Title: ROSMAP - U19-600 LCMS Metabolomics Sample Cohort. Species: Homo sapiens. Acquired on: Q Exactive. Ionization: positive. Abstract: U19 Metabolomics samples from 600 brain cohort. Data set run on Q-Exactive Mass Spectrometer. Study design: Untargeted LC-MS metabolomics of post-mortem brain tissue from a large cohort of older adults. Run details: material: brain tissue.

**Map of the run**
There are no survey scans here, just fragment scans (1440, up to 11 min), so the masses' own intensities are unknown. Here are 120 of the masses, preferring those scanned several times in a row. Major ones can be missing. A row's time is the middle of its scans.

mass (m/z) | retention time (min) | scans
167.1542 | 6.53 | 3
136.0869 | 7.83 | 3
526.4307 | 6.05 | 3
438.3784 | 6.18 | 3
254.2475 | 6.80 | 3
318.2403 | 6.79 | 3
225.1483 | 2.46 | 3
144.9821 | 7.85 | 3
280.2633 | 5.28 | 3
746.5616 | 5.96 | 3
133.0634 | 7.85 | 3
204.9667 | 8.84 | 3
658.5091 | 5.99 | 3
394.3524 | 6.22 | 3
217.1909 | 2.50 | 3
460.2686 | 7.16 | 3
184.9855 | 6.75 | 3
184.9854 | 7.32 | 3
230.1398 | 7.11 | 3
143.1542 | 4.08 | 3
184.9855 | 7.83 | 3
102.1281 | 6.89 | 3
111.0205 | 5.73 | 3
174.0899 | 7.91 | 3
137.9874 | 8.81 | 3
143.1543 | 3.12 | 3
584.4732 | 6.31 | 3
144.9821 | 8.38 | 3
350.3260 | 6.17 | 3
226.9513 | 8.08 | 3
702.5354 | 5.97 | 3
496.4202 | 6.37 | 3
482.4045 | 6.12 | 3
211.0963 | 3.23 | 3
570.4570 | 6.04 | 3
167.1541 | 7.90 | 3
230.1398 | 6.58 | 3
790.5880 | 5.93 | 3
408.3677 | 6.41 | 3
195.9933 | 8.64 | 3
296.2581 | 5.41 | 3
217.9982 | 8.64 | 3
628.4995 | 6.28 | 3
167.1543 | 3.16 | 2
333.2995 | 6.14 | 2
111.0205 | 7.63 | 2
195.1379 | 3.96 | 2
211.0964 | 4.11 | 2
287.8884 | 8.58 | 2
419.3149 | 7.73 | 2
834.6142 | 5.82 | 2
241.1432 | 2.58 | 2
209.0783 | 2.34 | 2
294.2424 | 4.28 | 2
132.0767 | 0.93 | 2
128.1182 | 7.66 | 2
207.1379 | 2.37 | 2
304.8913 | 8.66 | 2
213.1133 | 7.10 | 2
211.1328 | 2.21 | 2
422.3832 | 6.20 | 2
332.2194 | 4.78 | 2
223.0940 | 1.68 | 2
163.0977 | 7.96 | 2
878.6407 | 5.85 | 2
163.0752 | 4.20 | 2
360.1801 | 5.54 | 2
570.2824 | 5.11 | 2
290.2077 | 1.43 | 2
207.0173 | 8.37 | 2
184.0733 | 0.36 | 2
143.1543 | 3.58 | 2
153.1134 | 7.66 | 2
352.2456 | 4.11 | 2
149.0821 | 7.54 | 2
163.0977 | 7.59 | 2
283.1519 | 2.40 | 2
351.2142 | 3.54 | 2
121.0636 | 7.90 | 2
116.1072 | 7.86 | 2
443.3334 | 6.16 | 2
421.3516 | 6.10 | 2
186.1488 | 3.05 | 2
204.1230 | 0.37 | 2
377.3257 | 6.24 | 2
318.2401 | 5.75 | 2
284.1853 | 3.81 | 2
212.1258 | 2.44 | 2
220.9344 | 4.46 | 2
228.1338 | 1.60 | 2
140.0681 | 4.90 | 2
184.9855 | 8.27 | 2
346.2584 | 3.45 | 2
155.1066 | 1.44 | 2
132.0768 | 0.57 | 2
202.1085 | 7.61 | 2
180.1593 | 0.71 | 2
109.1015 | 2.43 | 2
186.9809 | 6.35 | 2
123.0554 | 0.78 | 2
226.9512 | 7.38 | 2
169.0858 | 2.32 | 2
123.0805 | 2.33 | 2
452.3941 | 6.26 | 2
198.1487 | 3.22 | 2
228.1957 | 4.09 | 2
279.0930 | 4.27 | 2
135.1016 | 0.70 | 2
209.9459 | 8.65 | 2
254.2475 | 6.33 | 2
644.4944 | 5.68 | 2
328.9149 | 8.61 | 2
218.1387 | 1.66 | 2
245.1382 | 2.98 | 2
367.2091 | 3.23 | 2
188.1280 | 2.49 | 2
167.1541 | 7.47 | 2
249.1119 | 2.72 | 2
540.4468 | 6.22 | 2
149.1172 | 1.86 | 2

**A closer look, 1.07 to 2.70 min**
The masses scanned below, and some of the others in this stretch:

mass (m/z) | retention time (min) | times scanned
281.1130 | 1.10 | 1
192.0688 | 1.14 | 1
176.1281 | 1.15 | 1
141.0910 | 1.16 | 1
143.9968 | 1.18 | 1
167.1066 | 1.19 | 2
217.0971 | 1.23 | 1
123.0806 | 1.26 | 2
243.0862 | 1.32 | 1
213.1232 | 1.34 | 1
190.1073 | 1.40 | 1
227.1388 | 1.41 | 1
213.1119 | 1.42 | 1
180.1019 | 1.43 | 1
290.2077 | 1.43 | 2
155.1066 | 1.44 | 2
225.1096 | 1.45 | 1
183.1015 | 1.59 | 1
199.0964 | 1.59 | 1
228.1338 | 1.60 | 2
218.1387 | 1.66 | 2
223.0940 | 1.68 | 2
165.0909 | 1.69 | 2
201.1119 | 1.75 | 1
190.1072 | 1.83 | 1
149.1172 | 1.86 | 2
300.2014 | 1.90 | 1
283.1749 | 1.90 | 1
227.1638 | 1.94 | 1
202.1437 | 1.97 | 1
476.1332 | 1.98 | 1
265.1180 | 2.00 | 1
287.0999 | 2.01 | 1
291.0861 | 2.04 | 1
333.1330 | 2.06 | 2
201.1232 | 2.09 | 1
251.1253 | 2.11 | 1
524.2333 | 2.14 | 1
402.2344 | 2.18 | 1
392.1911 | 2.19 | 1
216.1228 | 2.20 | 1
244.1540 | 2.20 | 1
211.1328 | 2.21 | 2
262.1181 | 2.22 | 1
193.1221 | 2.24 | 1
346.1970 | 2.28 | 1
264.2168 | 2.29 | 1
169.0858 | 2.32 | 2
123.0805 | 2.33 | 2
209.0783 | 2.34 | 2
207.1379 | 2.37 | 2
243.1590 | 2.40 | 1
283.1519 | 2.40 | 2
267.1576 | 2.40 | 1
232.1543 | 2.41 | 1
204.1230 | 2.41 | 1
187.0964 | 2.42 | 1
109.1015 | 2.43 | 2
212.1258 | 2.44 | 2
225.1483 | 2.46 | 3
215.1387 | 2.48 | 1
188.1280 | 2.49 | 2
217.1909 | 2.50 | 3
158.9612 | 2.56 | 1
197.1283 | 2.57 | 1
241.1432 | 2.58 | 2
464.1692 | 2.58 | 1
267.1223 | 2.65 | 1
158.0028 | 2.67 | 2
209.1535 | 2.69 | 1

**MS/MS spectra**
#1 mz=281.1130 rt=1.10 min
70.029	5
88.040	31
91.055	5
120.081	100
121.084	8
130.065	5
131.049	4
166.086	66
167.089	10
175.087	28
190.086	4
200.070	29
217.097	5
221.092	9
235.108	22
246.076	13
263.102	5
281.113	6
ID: [M+H]+ of Asp-Phe (C13H16N2O5); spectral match. NC(CC(=O)O)C(=O)NC(Cc1ccccc1)C(=O)O.
Peaks:
m/z 281.113 precursor
m/z 246.076 C13H12NO4+ (H2O + NH3 lost)
m/z 235.108 C12H15N2O3+ (CH2O2 lost)
m/z 221.092 C11H13N2O3+ (*C(N)C(=O)NC(Cc1ccccc1)C(=O)O)
m/z 217.097 C12H13N2O2+ (CH2O2 + H2O lost)
m/z 200.070 C12H10NO2+
m/z 190.086 C11H12NO2+ (C2H5NO3 lost)
m/z 175.087 C10H11N2O+ (C3H6O4 lost)
m/z 166.086 C9H12NO2+ (*NC(Cc1ccccc1)C(=O)O)
m/z 131.049 C9H7O+ (C4H10N2O4 lost)
m/z 130.065 C9H8N+ (C4H9NO5 lost)
m/z 120.081 C8H10N+ phenylalanine immonium
m/z 91.055 C7H7+ benzyl/tropylium
m/z 88.040 C3H6NO2+ (C10H11NO3 lost)
m/z 70.029 C3H4NO+

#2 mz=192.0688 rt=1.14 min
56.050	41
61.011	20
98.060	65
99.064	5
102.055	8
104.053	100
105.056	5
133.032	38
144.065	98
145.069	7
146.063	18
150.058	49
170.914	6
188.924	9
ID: [M+H]+, C7H13NO3S, CSCCC(NC(C)=O)C(=O)O, N-acetyl-dl-methionine [level 2] Alternative with the same formula: CCCC(=O)NC(CS)C(=O)O.
Peaks:
m/z 150.058 C5H12NO2S+ (C2H2O lost)
m/z 146.063 C6H12NOS+ (CH2O2 lost)
m/z 144.065 C6H10NO3+ (CH4S lost)
m/z 133.032 C5H9O2S+ (C2H5NO lost)
m/z 104.053 C4H10NS+ (C3H4O3 lost)
m/z 102.055 C4H8NO2+ (C3H6OS lost)
m/z 98.060 C5H8NO+ (C2H6O2S lost)
m/z 61.011 C2H5S+ (C5H9NO3 lost)
m/z 56.050 C3H6N+ (C4H8O3S lost)

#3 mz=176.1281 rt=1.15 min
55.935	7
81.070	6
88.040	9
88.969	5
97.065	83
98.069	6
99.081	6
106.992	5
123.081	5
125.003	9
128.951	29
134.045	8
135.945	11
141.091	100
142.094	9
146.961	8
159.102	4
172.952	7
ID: Ion C8H18NO3+, likely [M+NH4]+ of C8H14O3; structure open.
Chance of each structure for C8H14O3 [M+NH4]+:
5% 5-ethyl-5-[(1R)-1-hydroxyethyl]oxolan-2-one, CCC1(C(C)O)CCC(=O)O1
5% 4-ethyl-5-oxohexanoic acid, CCC(CCC(=O)O)C(C)=O
4% 6-(1-hydroxyethyl)-5-methyloxan-2-one, CC(O)C1OC(=O)CCC1C
86% something else
Peaks:
m/z 159.102 C8H15O3+ (NH3 lost)
m/z 141.091 C8H13O2+ (H2O + NH3 lost)
m/z 123.081 C8H11O+ (2 H2O + NH3 lost)
m/z 99.081 C6H11O+ (C2H7NO2 lost)
m/z 97.065 C6H9O+
m/z 81.070 C6H9+

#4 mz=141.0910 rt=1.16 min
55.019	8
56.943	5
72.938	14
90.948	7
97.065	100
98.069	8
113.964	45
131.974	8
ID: Elutes with scan 3, and together they fit one molecule, C8H14O3, as [M+NH4]+ there and [M+H-H2O]+ here. That would make the ion C8H13O2+.
Chance of each structure for C8H12O2 [M+H]+:
23% ethenyl hex-2-enoate, C=COC(=O)C=CCCC
7% 6-ethenoxyhex-1-en-3-one, C=COCCCC(=O)C=C
5% CCCC=CC(=O)CC=O (in silico)
4% 5-oxooct-6-enal, CC=CC(=O)CCCC=O
4% ethenyl 4-methylpent-2-enoate, C=COC(=O)C=CC(C)C
57% something else
Peaks:
m/z 97.065 C6H9O+ (C2H4O lost)
m/z 55.019 C3H3O+ (C5H10O lost)

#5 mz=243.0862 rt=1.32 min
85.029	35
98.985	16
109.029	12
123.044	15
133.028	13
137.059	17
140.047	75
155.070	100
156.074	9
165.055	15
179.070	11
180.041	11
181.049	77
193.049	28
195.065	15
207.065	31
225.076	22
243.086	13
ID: Ion C11H15O6+, likely [M+H]+ of C11H14O6; structure open.
Chance of each structure for C11H14O6 [M+H]+:
44% 2,3-dihydroxy-1-(4-hydroxy-3,5-dimethoxyphenyl)propan-1-one, COc1cc(C(=O)C(O)CO)cc(OC)c1O
56% something else
Peaks:
m/z 243.086 precursor
m/z 225.076 C11H13O5+ (H2O lost)
m/z 207.065 C11H11O4+ (2 H2O lost)
m/z 195.065 C10H11O4+ (CH4O2 lost)
m/z 193.049 C10H9O4+
m/z 181.049 C9H9O4+ (C2H6O2 lost)
m/z 180.041 C9H8O4+•
m/z 179.070 C10H11O3+ (CH2O2 + H2O lost)
m/z 165.055 C9H9O3+ (C2H6O3 lost)
m/z 155.070 C8H11O3+ (C3H4O3 lost)
m/z 140.047 C7H8O3+•
m/z 137.059 C8H9O2+ (C3H6O4 lost)
m/z 133.028 C8H5O2+
m/z 123.044 C7H7O2+ (C4H8O4 lost)
m/z 109.029 C6H5O2+ (C5H10O4 lost)
m/z 85.029 C4H5O2+ (C7H10O4 lost)

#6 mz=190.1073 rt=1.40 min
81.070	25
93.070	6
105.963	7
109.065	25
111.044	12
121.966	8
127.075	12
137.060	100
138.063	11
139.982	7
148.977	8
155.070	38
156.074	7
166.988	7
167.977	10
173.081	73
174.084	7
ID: Ion C8H16NO4+, likely [M+NH4]+ of C8H12O4; structure open.
Peaks:
m/z 173.081 C8H13O4+ (NH3 lost)
m/z 155.070 C8H11O3+ (H2O + NH3 lost)
m/z 137.060 C8H9O2+ (2 H2O + NH3 lost)
m/z 127.075 C7H11O2+ (CH5NO2 lost)
m/z 111.044 C6H7O2+
m/z 109.065 C7H9O+
m/z 93.070 C7H9+
m/z 81.070 C6H9+ (C2H7NO4 lost)

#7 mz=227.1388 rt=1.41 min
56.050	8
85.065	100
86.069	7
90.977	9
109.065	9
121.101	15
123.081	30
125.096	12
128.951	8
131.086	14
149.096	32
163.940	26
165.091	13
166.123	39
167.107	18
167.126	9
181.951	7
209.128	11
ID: Ion formula probably C11H19N2O3+.
Peaks:
m/z 209.128 C11H17N2O2+ (H2O lost)
m/z 167.107 C10H15O2+ (CH4N2O lost)
m/z 166.123 C10H16NO+ (CH3NO2 lost)
m/z 165.091 C10H13O2+ (CH6N2O lost)
m/z 149.096 C10H13O+ (CH6N2O2 lost)
m/z 131.086 C10H11+
m/z 125.096 C8H13O+ (C3H6N2O2 lost)
m/z 123.081 C8H11O+ (C3H8N2O2 lost)
m/z 121.101 C9H13+ (C2H6N2O3 lost)
m/z 109.065 C7H9O+ (C4H10N2O2 lost)
m/z 85.065 C5H9O+ (C6H10N2O2 lost)
m/z 56.050 C3H6N+ (C8H13NO3 lost)

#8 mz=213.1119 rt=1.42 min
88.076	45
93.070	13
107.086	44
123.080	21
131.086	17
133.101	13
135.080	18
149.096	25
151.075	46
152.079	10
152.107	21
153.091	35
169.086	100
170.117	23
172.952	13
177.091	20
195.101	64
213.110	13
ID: Ion C11H17O4+, likely [M+H]+ of C11H16O4; structure open.
Chance of each structure for C11H16O4 [M+H]+:
14% Piterrione D, CC(=O)CCC1=C(CC(C)O)C(=O)OC1
4% 6,7-dihydroxy-2-propyl-2,4-octadien-4-olide, CCCC1=CC(=CC(O)C(C)O)OC1=O
82% something else
Peaks:
m/z 213.110 precursor
m/z 195.101 C11H15O3+ (H2O lost)
m/z 177.091 C11H13O2+ (2 H2O lost)
m/z 169.086 C9H13O3+ (C2H4O lost)
m/z 153.091 C9H13O2+ (C2H4O2 lost)
m/z 151.075 C9H11O2+ (C2H6O2 lost)
m/z 149.096 C10H13O+ (CH2O2 + H2O lost)
m/z 135.080 C9H11O+ (C2H6O3 lost)
m/z 133.101 C10H13+ (CH4O4 lost)
m/z 131.086 C10H11+
m/z 123.080 C8H11O+ (C3H6O3 lost)
m/z 107.086 C8H11+ (C3H6O4 lost)
m/z 93.070 C7H9+ (C4H8O4 lost)

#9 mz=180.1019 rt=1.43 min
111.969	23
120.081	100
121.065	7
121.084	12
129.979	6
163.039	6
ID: Methyl l-phenylalaninate, COC(=O)C(N)Cc1ccccc1; C10H13NO2, [M+H]+. No standard was run.
Chance of each structure for C10H13NO2 [M+H]+:
99% Methyl l-phenylalaninate, COC(=O)C(N)Cc1ccccc1
1% something else
Peaks:
m/z 121.065 C8H9O+ (C2H5NO lost)
m/z 120.081 C8H10N+ phenylalanine immonium

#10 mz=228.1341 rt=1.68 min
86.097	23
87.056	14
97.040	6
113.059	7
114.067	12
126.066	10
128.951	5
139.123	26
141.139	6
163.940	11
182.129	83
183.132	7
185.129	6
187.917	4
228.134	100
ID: Ion C10H18N3O3+, likely [M+H]+ of C10H17N3O3; structure open.
Peaks:
m/z 228.134 precursor
m/z 185.129 C9H17N2O2+ (HNCO lost)
m/z 182.129 C9H16N3O+ (CH2O2 lost)
m/z 141.139 C8H17N2+ (C2HNO3 lost)
m/z 139.123 C8H15N2+ (C2H3NO3 lost)
m/z 126.066 C5H8N3O+ (C5H10O2 lost)
m/z 114.067 C4H8N3O+ (C6H10O2 lost)
m/z 97.040 C4H5N2O+ (C6H13NO2 lost)
m/z 87.056 C3H7N2O+ (C7H11NO2 lost)
m/z 86.097 C5H12N+ (C5H6N2O3 lost)

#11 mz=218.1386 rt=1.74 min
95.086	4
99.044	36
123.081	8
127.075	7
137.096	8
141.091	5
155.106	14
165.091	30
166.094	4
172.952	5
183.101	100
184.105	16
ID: Ion C10H20NO4+, likely [M+NH4]+ of C10H16O4; structure open.
Chance of each structure for C10H16O4 [M+NH4]+:
18% 6,9-dioxo-decanoic acid, CC(=O)CCC(=O)CCCCC(=O)O
82% something else
Peaks:
m/z 183.101 C10H15O3+ (H2O + NH3 lost)
m/z 165.091 C10H13O2+ (2 H2O + NH3 lost)
m/z 155.106 C9H15O2+ (CH5NO2 lost)
m/z 141.091 C8H13O2+ (C2H7NO2 lost)
m/z 137.096 C9H13O+
m/z 127.075 C7H11O2+ (C3H9NO2 lost)
m/z 123.081 C8H11O+
m/z 99.044 C5H7O2+ (C5H13NO2 lost)
m/z 95.086 C7H11+ (C3H9NO4 lost)

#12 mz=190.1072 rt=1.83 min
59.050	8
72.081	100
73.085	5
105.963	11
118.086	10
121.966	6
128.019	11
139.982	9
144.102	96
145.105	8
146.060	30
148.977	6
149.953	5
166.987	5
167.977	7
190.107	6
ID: The ion is C8H16NO4+. Class: Carboxylic acids and derivatives.
Peaks:
m/z 190.107 precursor
m/z 144.102 C7H14NO2+ (CH2O2 lost)
m/z 118.086 C5H12NO2+ (C3H4O2 lost)
m/z 72.081 C4H10N+ (C4H6O4 lost)
m/z 59.050 C3H7O+ (C5H9NO3 lost)

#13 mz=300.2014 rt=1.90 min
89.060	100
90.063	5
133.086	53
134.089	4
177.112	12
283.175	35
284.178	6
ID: Hexaethylene glycol, OCCOCCOCCOCCOCCOCCO; C12H26O7, [M+NH4]+. No standard was run.
Chance of each structure for C12H26O7 [M+NH4]+:
94% Hexaethylene glycol, OCCOCCOCCOCCOCCOCCO
6% something else
Peaks:
m/z 283.175 C12H27O7+ (NH3 lost)
m/z 133.086 C6H13O3+ (*CCOCCOCCO)
m/z 89.060 C4H9O2+ (*CCOCCO)

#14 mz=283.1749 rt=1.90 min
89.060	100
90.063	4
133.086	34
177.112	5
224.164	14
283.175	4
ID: Comes out with scan 13, and together they fit one molecule, C12H26O7, as [M+NH4]+ there and [M+H]+ here. Neutral formula C12H26O7 ([M+H]+); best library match Hexaethylene glycol, SMILES O(CCO)CCOCCOCCOCCOCCO.
Peaks:
m/z 283.175 precursor
m/z 177.112 C8H17O4+ (*CCOCCOCCOCCO)
m/z 133.086 C6H13O3+ (*CCOCCOCCO)
m/z 89.060 C4H9O2+ (*CCOCCO)

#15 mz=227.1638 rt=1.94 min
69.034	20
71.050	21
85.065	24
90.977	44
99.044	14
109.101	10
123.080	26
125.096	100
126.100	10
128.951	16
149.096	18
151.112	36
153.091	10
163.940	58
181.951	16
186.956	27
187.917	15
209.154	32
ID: Ion C13H23O3+, likely [M+H]+ of C13H22O3; structure open.
Peaks:
m/z 209.154 C13H21O2+ (H2O lost)
m/z 153.091 C9H13O2+ (C4H10O lost)
m/z 151.112 C10H15O+ (C3H8O2 lost)
m/z 149.096 C10H13O+
m/z 125.096 C8H13O+ (C5H10O2 lost)
m/z 123.080 C8H11O+ (C5H12O2 lost)
m/z 109.101 C8H13+ (C5H10O3 lost)
m/z 99.044 C5H7O2+ (C8H16O lost)
m/z 85.065 C5H9O+ (C8H14O2 lost)
m/z 71.050 C4H7O+ (C9H16O2 lost)
m/z 69.034 C4H5O+ (C9H18O2 lost)

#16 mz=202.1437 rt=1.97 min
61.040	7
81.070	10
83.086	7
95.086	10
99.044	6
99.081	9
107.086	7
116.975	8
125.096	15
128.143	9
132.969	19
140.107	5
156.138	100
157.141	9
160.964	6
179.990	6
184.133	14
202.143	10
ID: The ion is C10H20NO3+.
Peaks:
m/z 202.143 precursor
m/z 184.133 C10H18NO2+ (H2O lost)
m/z 156.138 C9H18NO+ (CH2O2 lost)
m/z 140.107 C8H14NO+ (C2H6O2 lost)
m/z 128.143 C8H18N+ (C2H2O3 lost)
m/z 125.096 C8H13O+ (C2H7NO2 lost)
m/z 107.086 C8H11+
m/z 99.081 C6H11O+ (C4H9NO2 lost)
m/z 99.044 C5H7O2+ (C5H13NO lost)
m/z 95.086 C7H11+ (C3H9NO3 lost)
m/z 83.086 C6H11+ (C4H9NO3 lost)
m/z 81.070 C6H9+ (C4H11NO3 lost)

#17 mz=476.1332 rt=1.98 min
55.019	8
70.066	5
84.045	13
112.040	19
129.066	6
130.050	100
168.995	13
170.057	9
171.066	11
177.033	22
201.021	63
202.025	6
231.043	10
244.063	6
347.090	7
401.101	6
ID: Ion C18H26N3O10S+, likely [M+H]+ of C18H25N3O10S; structure open.
Peaks:
m/z 401.101 C16H21N2O8S+ (C2H5NO2 lost)
m/z 201.021 C8H9O4S+
m/z 177.033 C5H9N2O3S+
m/z 171.066 C8H11O4+
m/z 170.057 C6H8N3O3+
m/z 168.995 C7H5O3S+
m/z 130.050 C5H8NO3+
m/z 129.066 C5H9N2O2+
m/z 112.040 C5H6NO2+
m/z 84.045 C4H6NO+
m/z 70.066 C4H8N+
m/z 55.019 C3H3O+

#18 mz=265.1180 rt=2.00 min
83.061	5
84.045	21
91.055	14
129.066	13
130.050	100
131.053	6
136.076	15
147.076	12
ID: C13H16N2O4, seen as [M+H]+. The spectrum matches Phenylacetylglutamine, NC(=O)CCC(NC(=O)Cc1ccccc1)C(=O)O (MSI level 2).
Peaks:
m/z 147.076 C5H11N2O3+ (*NC(CCC(N)=O)C(=O)O)
m/z 136.076 C8H10NO+ (*NC(=O)Cc1ccccc1)
m/z 130.050 C5H8NO3+ (*C(CCC(N)=O)C(=O)O)
m/z 129.066 C5H9N2O2+ (C8H8O2 lost)
m/z 91.055 C7H7+ benzyl/tropylium
m/z 84.045 C4H6NO+ (C9H11NO3 lost)
m/z 83.061 C4H7N2+ (C9H10O4 lost)

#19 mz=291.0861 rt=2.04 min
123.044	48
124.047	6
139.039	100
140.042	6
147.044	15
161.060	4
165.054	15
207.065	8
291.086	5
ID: Level 2: epicatechin | C15H14O6 | [M+H]+ | Oc1cc(O)c2c(c1)OC(c1ccc(O)c(O)c1)C(O)C2 Ambiguous: 3`,4,4`,5,7-Pentahydroxyflavan (Oc1cc(O)c2c(c1)OC(c1ccc(O)c(O)c1)CC2O) fits too.
Peaks:
m/z 291.086 precursor
m/z 207.065 C11H11O4+ (C4H4O2 lost)
m/z 165.054 C9H9O3+ (C6H6O3 lost)
m/z 161.060 C10H9O2+ (C5H6O4 lost)
m/z 147.044 C9H7O2+ (C6H8O4 lost)
m/z 139.039 C7H7O3+ (C8H8O3 lost)
m/z 123.044 C7H7O2+ (C8H8O4 lost)

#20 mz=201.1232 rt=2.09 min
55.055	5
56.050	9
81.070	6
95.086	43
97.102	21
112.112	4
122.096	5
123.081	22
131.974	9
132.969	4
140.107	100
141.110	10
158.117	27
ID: The ion is C9H17N2O3+.
Peaks:
m/z 158.117 C8H16NO2+ (HNCO lost)
m/z 140.107 C8H14NO+ (CH3NO2 lost)
m/z 123.081 C8H11O+ (CH6N2O2 lost)
m/z 122.096 C8H12N+ (CH5NO3 lost)
m/z 112.112 C7H14N+ (C2H3NO3 lost)
m/z 97.102 C7H13+ (C2H4N2O3 lost)
m/z 95.086 C7H11+ (C2H6N2O3 lost)
m/z 81.070 C6H9+ (C3H8N2O3 lost)
m/z 56.050 C3H6N+ (C6H11NO3 lost)
m/z 55.055 C4H7+ (C5H10N2O3 lost)

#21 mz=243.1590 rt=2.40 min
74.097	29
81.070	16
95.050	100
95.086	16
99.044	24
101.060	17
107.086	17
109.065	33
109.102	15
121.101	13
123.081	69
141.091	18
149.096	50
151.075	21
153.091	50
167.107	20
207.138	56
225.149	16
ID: Ion C13H23O4+, likely [M+H]+ of C13H22O4; structure open.
Peaks:
m/z 225.149 C13H21O3+ (H2O lost)
m/z 207.138 C13H19O2+ (2 H2O lost)
m/z 167.107 C10H15O2+ (C3H8O2 lost)
m/z 153.091 C9H13O2+ (C4H10O2 lost)
m/z 149.096 C10H13O+
m/z 141.091 C8H13O2+ (C5H10O2 lost)
m/z 123.081 C8H11O+ (C5H12O3 lost)
m/z 121.101 C9H13+ (C4H10O4 lost)
m/z 109.102 C8H13+ (C5H10O4 lost)
m/z 109.065 C7H9O+ (C6H14O3 lost)
m/z 107.086 C8H11+ (C5H12O4 lost)
m/z 101.060 C5H9O2+ (C8H14O2 lost)
m/z 99.044 C5H7O2+ (C8H16O2 lost)
m/z 95.086 C7H11+ (C6H12O4 lost)
m/z 95.050 C6H7O+ (C7H16O3 lost)
m/z 81.070 C6H9+ (C7H14O4 lost)

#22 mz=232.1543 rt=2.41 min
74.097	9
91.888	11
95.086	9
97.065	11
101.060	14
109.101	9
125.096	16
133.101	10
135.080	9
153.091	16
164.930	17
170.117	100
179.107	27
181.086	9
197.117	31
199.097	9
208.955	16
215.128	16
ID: The ion is C11H22NO4+.
Peaks:
m/z 215.128 C11H19O4+ (NH3 lost)
m/z 197.117 C11H17O3+ (H2O + NH3 lost)
m/z 179.107 C11H15O2+ (2 H2O + NH3 lost)
m/z 170.117 C9H16NO2+ (C2H6O2 lost)
m/z 153.091 C9H13O2+
m/z 135.080 C9H11O+
m/z 133.101 C10H13+
m/z 125.096 C8H13O+ (C3H9NO3 lost)
m/z 109.101 C8H13+ (C3H9NO4 lost)
m/z 101.060 C5H9O2+ (C6H13NO2 lost)
m/z 97.065 C6H9O+ (C5H13NO3 lost)
m/z 95.086 C7H11+ (C4H11NO4 lost)

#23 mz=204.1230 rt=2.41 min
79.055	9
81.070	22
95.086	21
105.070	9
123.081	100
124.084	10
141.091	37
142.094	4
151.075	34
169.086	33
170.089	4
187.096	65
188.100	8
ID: The ion is C9H18NO4+.
Peaks:
m/z 187.096 C9H15O4+ (NH3 lost)
m/z 169.086 C9H13O3+ (H2O + NH3 lost)
m/z 151.075 C9H11O2+ (2 H2O + NH3 lost)
m/z 141.091 C8H13O2+ (CH5NO2 lost)
m/z 123.081 C8H11O+
m/z 105.070 C8H9+
m/z 95.086 C7H11+ (C2H7NO4 lost)
m/z 81.070 C6H9+ (C3H9NO4 lost)
m/z 79.055 C6H7+

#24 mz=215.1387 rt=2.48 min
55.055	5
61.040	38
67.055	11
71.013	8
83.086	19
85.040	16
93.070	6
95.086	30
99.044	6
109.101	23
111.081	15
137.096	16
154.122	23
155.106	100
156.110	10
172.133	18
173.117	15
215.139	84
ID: Tentatively Dethiobiotin, CC1NC(=O)NC1CCCCCC(=O)O (C10H18N2O3, [M+H]+).
Chance of each structure for C10H18N2O3 [M+H]+:
58% Dethiobiotin, CC1NC(=O)NC1CCCCCC(=O)O
42% something else
Peaks:
m/z 215.139 precursor
m/z 173.117 C9H17O3+ (CH2N2 lost)
m/z 172.133 C9H18NO2+ (HNCO lost)
m/z 155.106 C9H15O2+ (CH4N2O lost)
m/z 154.122 C9H16NO+ (CH3NO2 lost)
m/z 137.096 C9H13O+ (CH6N2O2 lost)
m/z 111.081 C7H11O+ (C3H8N2O2 lost)
m/z 109.101 C8H13+ (C2H6N2O3 lost)
m/z 99.044 C5H7O2+ (C5H12N2O lost)
m/z 95.086 C7H11+ (C3H8N2O3 lost)
m/z 93.070 C7H9+ (C3H10N2O3 lost)
m/z 85.040 C3H5N2O+ (C7H14O2 lost)
m/z 83.086 C6H11+ (C4H8N2O3 lost)
m/z 71.013 C3H3O2+ (C7H16N2O lost)
m/z 67.055 C5H7+ (C5H12N2O3 lost)
m/z 55.055 C4H7+ (C6H12N2O3 lost)

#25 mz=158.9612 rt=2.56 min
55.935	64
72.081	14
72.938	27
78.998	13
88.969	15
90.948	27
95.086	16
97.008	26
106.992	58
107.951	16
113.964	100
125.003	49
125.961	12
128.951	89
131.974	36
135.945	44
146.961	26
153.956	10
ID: Likely inorganic or metal-containing ion.

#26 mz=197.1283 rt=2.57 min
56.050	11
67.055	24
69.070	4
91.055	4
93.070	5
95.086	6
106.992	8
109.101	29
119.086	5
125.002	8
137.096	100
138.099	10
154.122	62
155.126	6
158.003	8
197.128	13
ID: Elutes with scan 24, and together they fit one molecule, C10H18N2O3, as [M+H]+ there and [M+H-H2O]+ here. That would make the ion C10H17N2O2+.
Peaks:
m/z 197.128 precursor
m/z 154.122 C9H16NO+ (HNCO lost)
m/z 137.096 C9H13O+ (CH4N2O lost)
m/z 119.086 C9H11+ (CH6N2O2 lost)
m/z 109.101 C8H13+ (C2H4N2O2 lost)
m/z 95.086 C7H11+ (C3H6N2O2 lost)
m/z 93.070 C7H9+ (C3H8N2O2 lost)
m/z 91.055 C7H7+ (C3H10N2O2 lost)
m/z 69.070 C5H9+ (C5H8N2O2 lost)
m/z 67.055 C5H7+ (C5H10N2O2 lost)
m/z 56.050 C3H6N+ (C7H11NO2 lost)

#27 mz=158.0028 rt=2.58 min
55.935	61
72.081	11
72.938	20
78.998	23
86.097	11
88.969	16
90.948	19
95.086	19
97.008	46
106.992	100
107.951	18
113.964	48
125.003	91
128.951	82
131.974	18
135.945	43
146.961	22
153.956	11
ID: Likely iron adduct ion: FeC5H10O2+. A better scan would help confirm this.

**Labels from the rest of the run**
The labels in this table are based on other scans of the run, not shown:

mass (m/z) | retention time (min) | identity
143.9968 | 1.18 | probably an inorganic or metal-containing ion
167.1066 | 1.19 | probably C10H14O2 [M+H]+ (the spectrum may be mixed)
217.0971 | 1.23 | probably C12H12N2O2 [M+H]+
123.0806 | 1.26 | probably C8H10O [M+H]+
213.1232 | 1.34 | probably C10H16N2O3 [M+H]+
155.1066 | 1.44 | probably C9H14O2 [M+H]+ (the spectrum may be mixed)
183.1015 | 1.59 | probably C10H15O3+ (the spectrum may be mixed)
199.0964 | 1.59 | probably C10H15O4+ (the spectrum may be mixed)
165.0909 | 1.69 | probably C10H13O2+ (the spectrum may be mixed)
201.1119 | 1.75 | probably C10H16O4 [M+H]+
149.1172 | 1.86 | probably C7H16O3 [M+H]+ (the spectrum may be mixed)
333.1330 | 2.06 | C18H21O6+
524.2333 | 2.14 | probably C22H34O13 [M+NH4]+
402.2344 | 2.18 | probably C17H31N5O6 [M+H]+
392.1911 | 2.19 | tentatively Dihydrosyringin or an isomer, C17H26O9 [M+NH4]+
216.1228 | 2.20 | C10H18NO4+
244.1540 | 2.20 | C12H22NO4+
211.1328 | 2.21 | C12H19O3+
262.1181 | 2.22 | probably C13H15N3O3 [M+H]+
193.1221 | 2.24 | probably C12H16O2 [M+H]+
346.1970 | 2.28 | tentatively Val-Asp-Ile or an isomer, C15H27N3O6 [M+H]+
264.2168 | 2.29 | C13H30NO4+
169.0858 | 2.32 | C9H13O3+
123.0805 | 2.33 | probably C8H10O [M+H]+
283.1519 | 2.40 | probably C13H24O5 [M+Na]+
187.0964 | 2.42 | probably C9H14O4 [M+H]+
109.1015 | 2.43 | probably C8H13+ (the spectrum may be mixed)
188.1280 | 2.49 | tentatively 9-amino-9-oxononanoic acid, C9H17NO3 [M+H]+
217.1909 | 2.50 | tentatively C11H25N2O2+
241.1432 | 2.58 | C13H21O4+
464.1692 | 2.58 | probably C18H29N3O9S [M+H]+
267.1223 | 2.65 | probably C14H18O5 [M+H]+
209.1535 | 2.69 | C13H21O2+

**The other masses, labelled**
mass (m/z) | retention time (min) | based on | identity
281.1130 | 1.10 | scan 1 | putatively Asp-Phe, C13H16N2O5 [M+H]+
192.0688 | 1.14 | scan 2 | putatively N-acetyl-dl-methionine or an isomer, C7H13NO3S [M+H]+
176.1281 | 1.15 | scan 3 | probably C8H14O3 [M+NH4]+
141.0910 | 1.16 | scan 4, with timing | probably [M+H-H2O]+ of the molecule that gives 176.1281 (C8H14O3)
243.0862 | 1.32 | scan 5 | probably C11H14O6 [M+H]+
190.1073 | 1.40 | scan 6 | probably C8H12O4 [M+NH4]+
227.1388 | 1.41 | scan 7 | tentatively C11H19N2O3+
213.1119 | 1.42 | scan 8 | probably C11H16O4 [M+H]+
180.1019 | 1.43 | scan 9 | Methyl l-phenylalaninate, C10H13NO2 [M+H]+
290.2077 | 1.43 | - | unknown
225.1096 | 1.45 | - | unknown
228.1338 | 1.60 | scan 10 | probably C10H17N3O3 [M+H]+
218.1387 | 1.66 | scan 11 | probably C10H16O4 [M+NH4]+
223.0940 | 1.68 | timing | probably [M+Na]+ of the molecule that gives 218.1387 (C10H16O4)
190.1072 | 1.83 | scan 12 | C8H16NO4+
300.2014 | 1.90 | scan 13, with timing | probably [M+NH4]+ of the molecule that gives 283.1749 (putatively Hexaethylene glycol), usually a lab contaminant
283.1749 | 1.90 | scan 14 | putatively Hexaethylene glycol, C12H26O7 [M+H]+, usually a lab contaminant
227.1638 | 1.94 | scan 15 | probably C13H22O3 [M+H]+
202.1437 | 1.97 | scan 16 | C10H20NO3+
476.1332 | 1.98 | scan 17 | probably C18H25N3O10S [M+H]+
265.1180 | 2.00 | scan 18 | putatively Phenylacetylglutamine, C13H16N2O4 [M+H]+
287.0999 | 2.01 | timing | probably [M+Na]+ of the molecule that gives 265.1180 (putatively Phenylacetylglutamine)
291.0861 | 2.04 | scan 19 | putatively epicatechin or an isomer, C15H14O6 [M+H]+
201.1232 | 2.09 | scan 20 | C9H17N2O3+
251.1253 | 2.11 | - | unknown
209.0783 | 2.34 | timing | probably [M+Na]+ of the molecule that gives 187.0964 (C9H14O4)
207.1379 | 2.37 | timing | probably [M+H-2H2O]+ of the molecule that gives 243.1590 (C13H22O4)
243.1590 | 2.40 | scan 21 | probably C13H22O4 [M+H]+
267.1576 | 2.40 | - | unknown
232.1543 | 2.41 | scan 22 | C11H22NO4+
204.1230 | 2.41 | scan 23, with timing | probably [M+NH4]+ of the molecule that gives 187.0964 (C9H14O4)
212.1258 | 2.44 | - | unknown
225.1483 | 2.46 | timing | probably [M+H-H2O]+ of the molecule that gives 243.1590 (C13H22O4)
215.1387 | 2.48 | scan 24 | tentatively Dethiobiotin, C10H18N2O3 [M+H]+
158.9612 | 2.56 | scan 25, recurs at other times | probably an inorganic or metal-containing ion (perhaps background, or a peak's tail)
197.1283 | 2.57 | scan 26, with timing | probably [M+H-H2O]+ of the molecule that gives 215.1387 (tentatively Dethiobiotin)
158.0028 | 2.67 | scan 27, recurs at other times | probably an iron adduct ion (perhaps background, or a peak's tail)

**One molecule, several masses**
- At 1.15 min, 2 masses probably come from one molecule, C8H14O3: 176.1281 [M+NH4]+ and 141.0910 [M+H-H2O]+.
- At 1.66 min, 2 masses probably come from one molecule, C10H16O4: 218.1387 [M+NH4]+ and 223.0940 [M+Na]+.
- At 1.90 min, 2 masses probably come from one molecule, putatively Hexaethylene glycol (C12H26O7), usually a lab contaminant: 283.1749 [M+H]+ and 300.2014 [M+NH4]+.
- At 2.00 min, 2 masses probably come from one molecule, putatively Phenylacetylglutamine (C13H16N2O4): 265.1180 [M+H]+ and 287.0999 [M+Na]+.
- At 2.40 min, 3 masses probably come from one molecule, C13H22O4: 243.1590 [M+H]+, 225.1483 [M+H-H2O]+ and 207.1379 [M+H-2H2O]+.
- At 2.42 min, 3 masses probably come from one molecule, C9H14O4: 187.0964 [M+H]+, 209.0783 [M+Na]+ and 204.1230 [M+NH4]+.
- At 2.48 min, 2 masses probably come from one molecule, tentatively Dethiobiotin (C10H18N2O3): 215.1387 [M+H]+ and 197.1283 [M+H-H2O]+.